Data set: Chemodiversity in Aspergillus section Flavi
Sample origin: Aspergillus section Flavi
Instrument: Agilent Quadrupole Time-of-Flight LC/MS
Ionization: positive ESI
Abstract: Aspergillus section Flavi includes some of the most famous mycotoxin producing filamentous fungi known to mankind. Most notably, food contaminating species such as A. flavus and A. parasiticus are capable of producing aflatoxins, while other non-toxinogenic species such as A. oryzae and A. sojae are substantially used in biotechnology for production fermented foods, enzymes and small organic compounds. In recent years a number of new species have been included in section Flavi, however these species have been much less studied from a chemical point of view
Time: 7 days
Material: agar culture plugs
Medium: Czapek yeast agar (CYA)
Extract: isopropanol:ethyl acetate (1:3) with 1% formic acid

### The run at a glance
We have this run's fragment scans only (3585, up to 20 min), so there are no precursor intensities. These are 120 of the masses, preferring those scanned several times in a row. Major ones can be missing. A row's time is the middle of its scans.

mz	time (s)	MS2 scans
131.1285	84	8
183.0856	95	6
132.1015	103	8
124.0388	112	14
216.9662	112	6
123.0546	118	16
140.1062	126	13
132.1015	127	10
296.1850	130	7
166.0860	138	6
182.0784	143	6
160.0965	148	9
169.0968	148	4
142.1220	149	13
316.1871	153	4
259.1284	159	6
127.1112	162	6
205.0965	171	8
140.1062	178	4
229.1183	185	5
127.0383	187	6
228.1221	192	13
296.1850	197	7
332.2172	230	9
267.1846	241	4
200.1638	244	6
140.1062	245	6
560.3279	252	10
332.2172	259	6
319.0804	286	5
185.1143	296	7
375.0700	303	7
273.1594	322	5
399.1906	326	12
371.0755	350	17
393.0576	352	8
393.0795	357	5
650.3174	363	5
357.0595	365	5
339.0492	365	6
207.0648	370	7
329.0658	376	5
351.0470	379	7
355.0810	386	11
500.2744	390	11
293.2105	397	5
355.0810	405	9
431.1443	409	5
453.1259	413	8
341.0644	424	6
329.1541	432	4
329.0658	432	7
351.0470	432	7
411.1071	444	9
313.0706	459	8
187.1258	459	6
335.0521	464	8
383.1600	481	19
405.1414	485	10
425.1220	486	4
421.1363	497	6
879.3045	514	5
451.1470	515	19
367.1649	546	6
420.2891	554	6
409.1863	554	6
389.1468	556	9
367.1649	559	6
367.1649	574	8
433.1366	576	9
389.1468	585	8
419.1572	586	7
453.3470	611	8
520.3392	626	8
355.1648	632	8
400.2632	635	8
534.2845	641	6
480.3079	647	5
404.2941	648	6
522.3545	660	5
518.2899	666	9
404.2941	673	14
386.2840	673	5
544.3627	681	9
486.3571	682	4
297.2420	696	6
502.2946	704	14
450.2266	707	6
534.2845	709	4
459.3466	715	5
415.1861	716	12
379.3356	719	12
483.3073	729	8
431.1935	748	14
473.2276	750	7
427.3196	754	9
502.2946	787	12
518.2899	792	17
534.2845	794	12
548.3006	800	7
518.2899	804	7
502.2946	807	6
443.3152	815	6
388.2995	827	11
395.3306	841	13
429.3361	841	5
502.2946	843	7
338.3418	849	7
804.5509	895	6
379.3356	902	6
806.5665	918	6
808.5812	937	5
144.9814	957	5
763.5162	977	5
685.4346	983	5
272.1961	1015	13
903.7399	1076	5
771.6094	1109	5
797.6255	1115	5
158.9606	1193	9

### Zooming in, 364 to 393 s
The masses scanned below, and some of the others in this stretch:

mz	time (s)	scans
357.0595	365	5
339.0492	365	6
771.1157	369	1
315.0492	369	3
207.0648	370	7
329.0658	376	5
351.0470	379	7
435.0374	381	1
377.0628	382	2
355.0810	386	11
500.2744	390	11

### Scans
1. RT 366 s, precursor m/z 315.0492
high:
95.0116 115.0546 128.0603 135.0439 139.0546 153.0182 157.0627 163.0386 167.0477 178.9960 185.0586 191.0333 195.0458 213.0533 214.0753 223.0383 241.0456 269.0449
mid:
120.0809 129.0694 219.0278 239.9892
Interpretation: Precursor loses CH2O2 to 269.0449. Fragments with one fitting formula: 129.0694 C10H9+, 115.0546 C9H7+.

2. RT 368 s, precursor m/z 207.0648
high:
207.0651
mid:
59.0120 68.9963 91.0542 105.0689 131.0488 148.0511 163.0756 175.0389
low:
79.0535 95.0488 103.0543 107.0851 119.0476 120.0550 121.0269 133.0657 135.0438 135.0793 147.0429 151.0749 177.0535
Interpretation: C11H11O4+; most likely C11H10O4 as [M+H]+. No structure assigned. Confidence 0.95.
Peak formulas, by exact mass: 59.0120 C2H3O2+; 68.9963 C3HO2+; 79.0535 C6H7+; 91.0542 C7H7+; 95.0488 C6H7O+; 103.0543 C8H7+; 105.0689 C8H9+; 107.0851 C8H11+ (loss of C3O4); 131.0488 C9H7O+ (loss of C2H4O3); 135.0438 C8H7O2+ (loss of C3H4O2); 135.0793 C9H11O+ (loss of C2O3); 147.0429 C9H7O2+ (loss of C2H4O2); 148.0511 C9H8O2+•; 151.0749 C9H11O2+ (loss of C2O2); 163.0756 C10H11O2+ (loss of CO2); 175.0389 C10H7O3+ (loss of CH4O); 177.0535 C10H9O3+ (loss of CH2O); 207.0651 C11H11O4+ precursor

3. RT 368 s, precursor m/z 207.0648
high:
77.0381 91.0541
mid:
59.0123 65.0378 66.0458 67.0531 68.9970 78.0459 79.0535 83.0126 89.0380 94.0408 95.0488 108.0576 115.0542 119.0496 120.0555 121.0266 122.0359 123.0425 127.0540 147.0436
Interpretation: Composition C11H11O4+; not identified further. Confidence 1.00.
Peak formulas, by exact mass: 59.0123 C2H3O2+; 65.0378 C5H5+; 67.0531 C5H7+; 68.9970 C3HO2+; 77.0381 C6H5+; 78.0459 C6H6+•; 79.0535 C6H7+; 83.0126 C4H3O2+; 89.0380 C7H5+; 91.0541 C7H7+; 94.0408 C6H6O+•; 95.0488 C6H7O+; 115.0542 C9H7+ (loss of C2H4O4); 119.0496 C8H7O+ (loss of C3H4O3); 127.0540 C10H7+ (loss of CH4O4); 147.0436 C9H7O2+ (loss of C2H4O2)

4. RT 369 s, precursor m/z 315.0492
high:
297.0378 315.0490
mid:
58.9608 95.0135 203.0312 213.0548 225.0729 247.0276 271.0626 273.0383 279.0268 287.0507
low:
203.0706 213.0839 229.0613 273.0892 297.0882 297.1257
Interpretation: C16H11O7+; most likely C16H10O7 as [M+H]+. No structure assigned. Confidence 0.86.
Peak formulas, by exact mass: 95.0135 C5H3O2+; 213.0548 C13H9O3+; 273.0383 C14H9O6+ (loss of C2H2O); 297.0378 C16H9O6+ (loss of H2O); 315.0490 C16H11O7+ precursor
Chance of each structure for C16H10O7 [M+H]+: Laccaic acid D, Cc1c(C(=O)O)c(O)cc2c1C(=O)c1c(O)cc(O)cc1C2=O 0.12; Haematommone, CC(=O)c1c(O)cc2c(c1O)C(=O)c1c(O)cc(O)cc1C2=O 0.05; not listed 0.83

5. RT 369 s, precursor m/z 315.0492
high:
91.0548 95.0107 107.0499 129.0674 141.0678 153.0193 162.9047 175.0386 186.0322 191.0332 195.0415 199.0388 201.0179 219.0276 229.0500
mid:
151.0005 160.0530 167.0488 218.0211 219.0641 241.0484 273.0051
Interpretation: C16H11O7+; most likely C16H10O7 as [M+H]+. No structure assigned.

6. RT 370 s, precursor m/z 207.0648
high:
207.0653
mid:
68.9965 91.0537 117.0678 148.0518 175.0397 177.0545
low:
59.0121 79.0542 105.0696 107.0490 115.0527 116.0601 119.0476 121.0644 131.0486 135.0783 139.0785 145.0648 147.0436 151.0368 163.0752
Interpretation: C11H11O4+; most likely C11H10O4 as [M+H]+. No structure assigned. Confidence 0.94.
Peak formulas, by exact mass: 59.0121 C2H3O2+; 68.9965 C3HO2+; 79.0542 C6H7+; 91.0537 C7H7+; 105.0696 C8H9+; 107.0490 C7H7O+; 121.0644 C8H9O+ (loss of C3H2O3); 131.0486 C9H7O+ (loss of C2H4O3); 145.0648 C10H9O+ (loss of CH2O3); 147.0436 C9H7O2+ (loss of C2H4O2); 148.0518 C9H8O2+•; 163.0752 C10H11O2+ (loss of CO2); 175.0397 C10H7O3+ (loss of CH4O); 177.0545 C10H9O3+ (loss of CH2O); 207.0653 C11H11O4+ precursor

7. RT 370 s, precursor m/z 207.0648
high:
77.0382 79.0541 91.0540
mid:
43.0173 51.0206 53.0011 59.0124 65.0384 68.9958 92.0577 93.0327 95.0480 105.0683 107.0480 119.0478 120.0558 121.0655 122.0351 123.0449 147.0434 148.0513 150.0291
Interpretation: Composition C11H11O4+; not identified further. Confidence 1.00.
Peak formulas, by exact mass: 43.0173 C2H3O+; 53.0011 C3HO+; 59.0124 C2H3O2+; 65.0384 C5H5+; 68.9958 C3HO2+; 77.0382 C6H5+; 79.0541 C6H7+; 91.0540 C7H7+; 93.0327 C6H5O+; 95.0480 C6H7O+; 107.0480 C7H7O+; 119.0478 C8H7O+ (loss of C3H4O3); 120.0558 C8H8O+•; 121.0655 C8H9O+ (loss of C3H2O3); 147.0434 C9H7O2+ (loss of C2H4O2); 148.0513 C9H8O2+•

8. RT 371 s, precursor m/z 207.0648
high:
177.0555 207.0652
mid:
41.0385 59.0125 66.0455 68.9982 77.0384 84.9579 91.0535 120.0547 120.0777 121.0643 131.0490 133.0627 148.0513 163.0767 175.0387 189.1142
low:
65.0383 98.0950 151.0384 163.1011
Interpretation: C11H11O4+; most likely C11H10O4 as [M+H]+. No structure assigned. Confidence 0.92.
Peak formulas, by exact mass: 41.0385 C3H5+; 59.0125 C2H3O2+; 65.0383 C5H5+; 77.0384 C6H5+; 91.0535 C7H7+; 121.0643 C8H9O+ (loss of C3H2O3); 131.0490 C9H7O+ (loss of C2H4O3); 148.0513 C9H8O2+•; 151.0384 C8H7O3+ (loss of C3H4O); 175.0387 C10H7O3+ (loss of CH4O); 207.0652 C11H11O4+ precursor
Chance of each structure for C11H10O4 [M+H]+: methyl 4-hydroxy-2-methyl-1-benzofuran-6-carboxylate, COC(=O)c1cc(O)c2cc(C)oc2c1 0.08; COCc1cc(=O)oc2cc(O)ccc12 0.05; not listed 0.87

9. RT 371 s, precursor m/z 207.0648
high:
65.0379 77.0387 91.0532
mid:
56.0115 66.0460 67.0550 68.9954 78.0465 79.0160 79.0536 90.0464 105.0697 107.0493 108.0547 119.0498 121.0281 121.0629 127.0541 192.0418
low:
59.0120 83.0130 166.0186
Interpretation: Composition C11H11O4+; not identified further. Confidence 1.00.
Peak formulas, by exact mass: 59.0120 C2H3O2+; 65.0379 C5H5+; 67.0550 C5H7+; 77.0387 C6H5+; 78.0465 C6H6+•; 79.0536 C6H7+; 90.0464 C7H6+•; 91.0532 C7H7+; 105.0697 C8H9+; 107.0493 C7H7O+; 119.0498 C8H7O+ (loss of C3H4O3); 121.0281 C7H5O2+ (loss of C4H6O2); 127.0541 C10H7+ (loss of CH4O4)

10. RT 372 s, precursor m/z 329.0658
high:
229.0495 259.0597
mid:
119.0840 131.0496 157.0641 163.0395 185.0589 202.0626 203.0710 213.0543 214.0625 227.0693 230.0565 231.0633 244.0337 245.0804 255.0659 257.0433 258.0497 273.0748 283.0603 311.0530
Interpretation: [M+H]+ of C17H12O7. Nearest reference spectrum Aflatoxin M1, COc1cc2c(c3oc(=O)c4c(c13)CCC4=O)C1(O)C=COC1O2; the fit is partial, so an isomer is as likely.
Peak formulas, by exact mass: 213.0543 C13H9O3+; 227.0693 C14H11O3+; 229.0495 C13H9O4+; 230.0565 C13H10O4+•; 231.0633 C13H11O4+ (loss of C4H2O3); 245.0804 C14H13O4+ (loss of C3O3); 255.0659 C15H11O4+ (loss of C2H2O3); 257.0433 C14H9O5+ (loss of C3H4O2); 258.0497 C14H10O5+•; 259.0597 C14H11O5+ (loss of C3H2O2); 273.0748 C15H13O5+ (loss of C2O2); 283.0603 C16H11O5+ (loss of CH2O2)

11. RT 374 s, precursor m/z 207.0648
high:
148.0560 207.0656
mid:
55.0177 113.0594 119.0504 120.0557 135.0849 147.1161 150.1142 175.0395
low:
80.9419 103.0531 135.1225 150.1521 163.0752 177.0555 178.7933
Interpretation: Tentative composition C11H11O4+.

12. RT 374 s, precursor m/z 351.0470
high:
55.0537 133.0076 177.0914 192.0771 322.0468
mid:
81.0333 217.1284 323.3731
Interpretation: Appears at about the same time as scan 10, and the two masses fit one molecule, C17H12O7, as [M+H]+ there and [M+Na]+ here. The ion is then C17H12NaO7+.

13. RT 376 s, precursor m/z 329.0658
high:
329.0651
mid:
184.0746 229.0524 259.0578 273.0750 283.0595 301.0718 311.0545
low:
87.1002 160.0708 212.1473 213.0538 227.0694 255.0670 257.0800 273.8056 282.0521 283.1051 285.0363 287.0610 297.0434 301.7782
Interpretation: Tentative: Aflatoxin M1 (C17H12O7, [M+H]+), COc1cc2c(c3oc(=O)c4c(c13)CCC4=O)C1(O)C=COC1O2, or a close isomer.
Peak formulas, by exact mass: 257.0800 C15H13O4+ (loss of C2O3); 259.0578 C14H11O5+ (loss of C3H2O2); 273.0750 C15H13O5+ (loss of C2O2); 283.0595 C16H11O5+ (loss of CH2O2); 301.0718 C16H13O6+ (loss of CO); 329.0651 C17H13O7+ precursor

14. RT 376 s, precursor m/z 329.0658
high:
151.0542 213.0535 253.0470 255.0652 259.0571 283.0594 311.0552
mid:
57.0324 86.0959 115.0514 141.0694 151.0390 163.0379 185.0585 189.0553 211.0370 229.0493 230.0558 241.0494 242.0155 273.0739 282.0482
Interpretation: Precursor loses H2O to 311.0552, CH2O2 to 283.0594, C2H2O3 to 255.0652. Fragments with one fitting formula: 141.0694 C11H9+, 86.0959 C5H12N+, 57.0324 C3H5O+. Commonly read as 86.0959 (leucine or isoleucine immonium), though other structures fit.

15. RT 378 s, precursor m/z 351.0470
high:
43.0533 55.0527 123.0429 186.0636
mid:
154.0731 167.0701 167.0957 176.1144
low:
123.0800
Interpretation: Comes out with scan 10, and together they fit one molecule, C17H12O7, as [M+H]+ there and [M+Na]+ here. So this ion is probably C17H12NaO7+.

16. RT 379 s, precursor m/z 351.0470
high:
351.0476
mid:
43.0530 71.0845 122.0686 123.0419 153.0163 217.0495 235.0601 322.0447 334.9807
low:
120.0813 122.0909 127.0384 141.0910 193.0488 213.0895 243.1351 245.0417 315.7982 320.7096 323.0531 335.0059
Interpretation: Elutes with scan 10, and together they fit one molecule, C17H12O7, as [M+H]+ there and [M+Na]+ here. The ion is then C17H12NaO7+.

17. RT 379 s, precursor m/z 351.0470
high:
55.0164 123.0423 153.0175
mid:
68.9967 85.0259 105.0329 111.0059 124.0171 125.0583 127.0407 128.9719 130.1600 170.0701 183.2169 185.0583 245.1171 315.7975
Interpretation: Comes out with scan 10, and the two masses fit one molecule, C17H12O7, as [M+H]+ there and [M+Na]+ here. That would make the ion C17H12NaO7+.

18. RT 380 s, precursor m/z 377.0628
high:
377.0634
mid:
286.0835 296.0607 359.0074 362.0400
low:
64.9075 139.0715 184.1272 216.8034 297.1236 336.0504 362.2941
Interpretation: Composition C19H14NaO7+; not identified further. Another ion of the same compound would help confirm this.

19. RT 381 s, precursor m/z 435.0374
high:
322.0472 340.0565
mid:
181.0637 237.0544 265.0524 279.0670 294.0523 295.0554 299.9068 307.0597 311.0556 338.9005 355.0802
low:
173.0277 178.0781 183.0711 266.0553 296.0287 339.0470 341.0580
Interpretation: C19H15O10S+; most likely C19H14O10S as [M+H]+. No structure assigned. Confidence 0.86.
Peak formulas, by exact mass: 181.0637 C13H9O+; 237.0544 C15H9O3+; 294.0523 C17H10O5+•; 307.0597 C18H11O5+; 322.0472 C18H10O6+•; 340.0565 C18H12O7+•; 355.0802 C19H15O7+ (loss of SO3)

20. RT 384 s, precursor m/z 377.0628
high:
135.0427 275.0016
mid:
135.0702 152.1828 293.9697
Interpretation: C19H14NaO7+; most likely C19H14O7 as [M+Na]+. No structure assigned. Another ion of the same compound would help confirm this. Confidence 0.90.
Peak formulas, by exact mass: 135.0427 C8H7O2+

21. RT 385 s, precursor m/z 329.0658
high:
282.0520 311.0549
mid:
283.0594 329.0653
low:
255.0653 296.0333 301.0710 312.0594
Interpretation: C17H13O7+; most likely C17H12O7 as [M+H]+. No structure assigned. Confidence 0.75.
Peak formulas, by exact mass: 255.0653 C15H11O4+ (loss of C2H2O3); 282.0520 C16H10O5+•; 283.0594 C16H11O5+ (loss of CH2O2); 311.0549 C17H11O6+ (loss of H2O); 329.0653 C17H13O7+ precursor
Chance of each structure for C17H12O7 [M+H]+: Aflatoxin Q1, COc1cc2c(c3oc(=O)c4c(c13)C(O)CC4=O)C1C=COC1O2 0.16; aflatoxin G1, COc1cc2c(c3oc(=O)c4c(c13)CCOC4=O)C1C=COC1O2 0.05; Aflatoxin M1, COc1cc2c(c3oc(=O)c4c(c13)CCC4=O)C1(O)C=COC1O2 0.04; not listed 0.75

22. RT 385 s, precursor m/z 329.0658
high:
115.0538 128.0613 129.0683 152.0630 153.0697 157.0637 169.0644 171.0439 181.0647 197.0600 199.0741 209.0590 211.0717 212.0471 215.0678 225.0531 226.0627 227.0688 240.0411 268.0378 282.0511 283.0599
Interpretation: C17H13O7+; most likely C17H12O7 as [M+H]+. No structure assigned. Confidence 0.83.
Peak formulas, by exact mass: 115.0538 C9H7+; 128.0613 C10H8+•; 153.0697 C12H9+; 157.0637 C11H9O+; 169.0644 C12H9O+; 171.0439 C11H7O2+; 181.0647 C13H9O+; 197.0600 C13H9O2+; 199.0741 C13H11O2+; 209.0590 C14H9O2+; 212.0471 C13H8O3+•; 225.0531 C14H9O3+; 226.0627 C14H10O3+•; 227.0688 C14H11O3+; 240.0411 C14H8O4+•; 282.0511 C16H10O5+•; 283.0599 C16H11O5+ (loss of CH2O2)
Chance of each structure for C17H12O7 [M+H]+: aflatoxin G1, COc1cc2c(c3oc(=O)c4c(c13)CCOC4=O)C1C=COC1O2 0.11; Aflatoxin Q1, COc1cc2c(c3oc(=O)c4c(c13)C(O)CC4=O)C1C=COC1O2 0.07; not listed 0.82

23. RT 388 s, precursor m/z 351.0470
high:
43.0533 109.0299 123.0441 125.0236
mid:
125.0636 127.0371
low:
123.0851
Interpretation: This mass peaks at the same time as that of scan 10, and the two masses fit one molecule, C17H12O7, as [M+H]+ there and [M+Na]+ here. That would make the ion C17H12NaO7+.

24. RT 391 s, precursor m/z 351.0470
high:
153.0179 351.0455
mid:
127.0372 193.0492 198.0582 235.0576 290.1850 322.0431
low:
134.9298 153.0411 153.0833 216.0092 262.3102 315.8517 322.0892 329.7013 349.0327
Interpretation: This mass peaks at the same time as that of scan 10, and together they fit one molecule, C17H12O7, as [M+H]+ there and [M+Na]+ here. That would make the ion C17H12NaO7+.

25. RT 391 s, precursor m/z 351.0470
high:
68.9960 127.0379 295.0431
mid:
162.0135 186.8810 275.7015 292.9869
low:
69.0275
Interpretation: This mass peaks at the same time as that of scan 10, and together they fit one molecule, C17H12O7, as [M+H]+ there and [M+Na]+ here. That would make the ion C17H12NaO7+.
Peak formulas, by exact mass: 68.9960 C3HO2+; 127.0379 C6H7O3+

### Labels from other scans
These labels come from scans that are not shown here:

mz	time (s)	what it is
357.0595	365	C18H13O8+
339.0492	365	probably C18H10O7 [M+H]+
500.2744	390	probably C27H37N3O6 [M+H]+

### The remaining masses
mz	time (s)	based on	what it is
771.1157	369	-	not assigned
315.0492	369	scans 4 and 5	probably C16H10O7 [M+H]+
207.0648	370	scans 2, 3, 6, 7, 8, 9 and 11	probably C11H10O4 [M+H]+
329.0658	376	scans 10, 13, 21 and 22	tentatively Aflatoxin M1 or an isomer, C17H12O7 [M+H]+
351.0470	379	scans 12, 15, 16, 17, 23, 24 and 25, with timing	probably [M+Na]+ of the molecule that gives 329.0658 (tentatively Aflatoxin M1 or an isomer)
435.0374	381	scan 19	probably C19H14O10S [M+H]+
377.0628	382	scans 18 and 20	probably C19H14O7 [M+Na]+
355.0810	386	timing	probably [M+H]+ of the molecule that gives 377.0628 (C19H14O7)

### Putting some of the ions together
- At 376 s, 2 masses probably come from one molecule, tentatively Aflatoxin M1 or an isomer (C17H12O7): 329.0658 [M+H]+ and 351.0470 [M+Na]+.
- At 382 s, 2 masses probably come from one molecule, C19H14O7: 377.0628 [M+Na]+ and 355.0810 [M+H]+.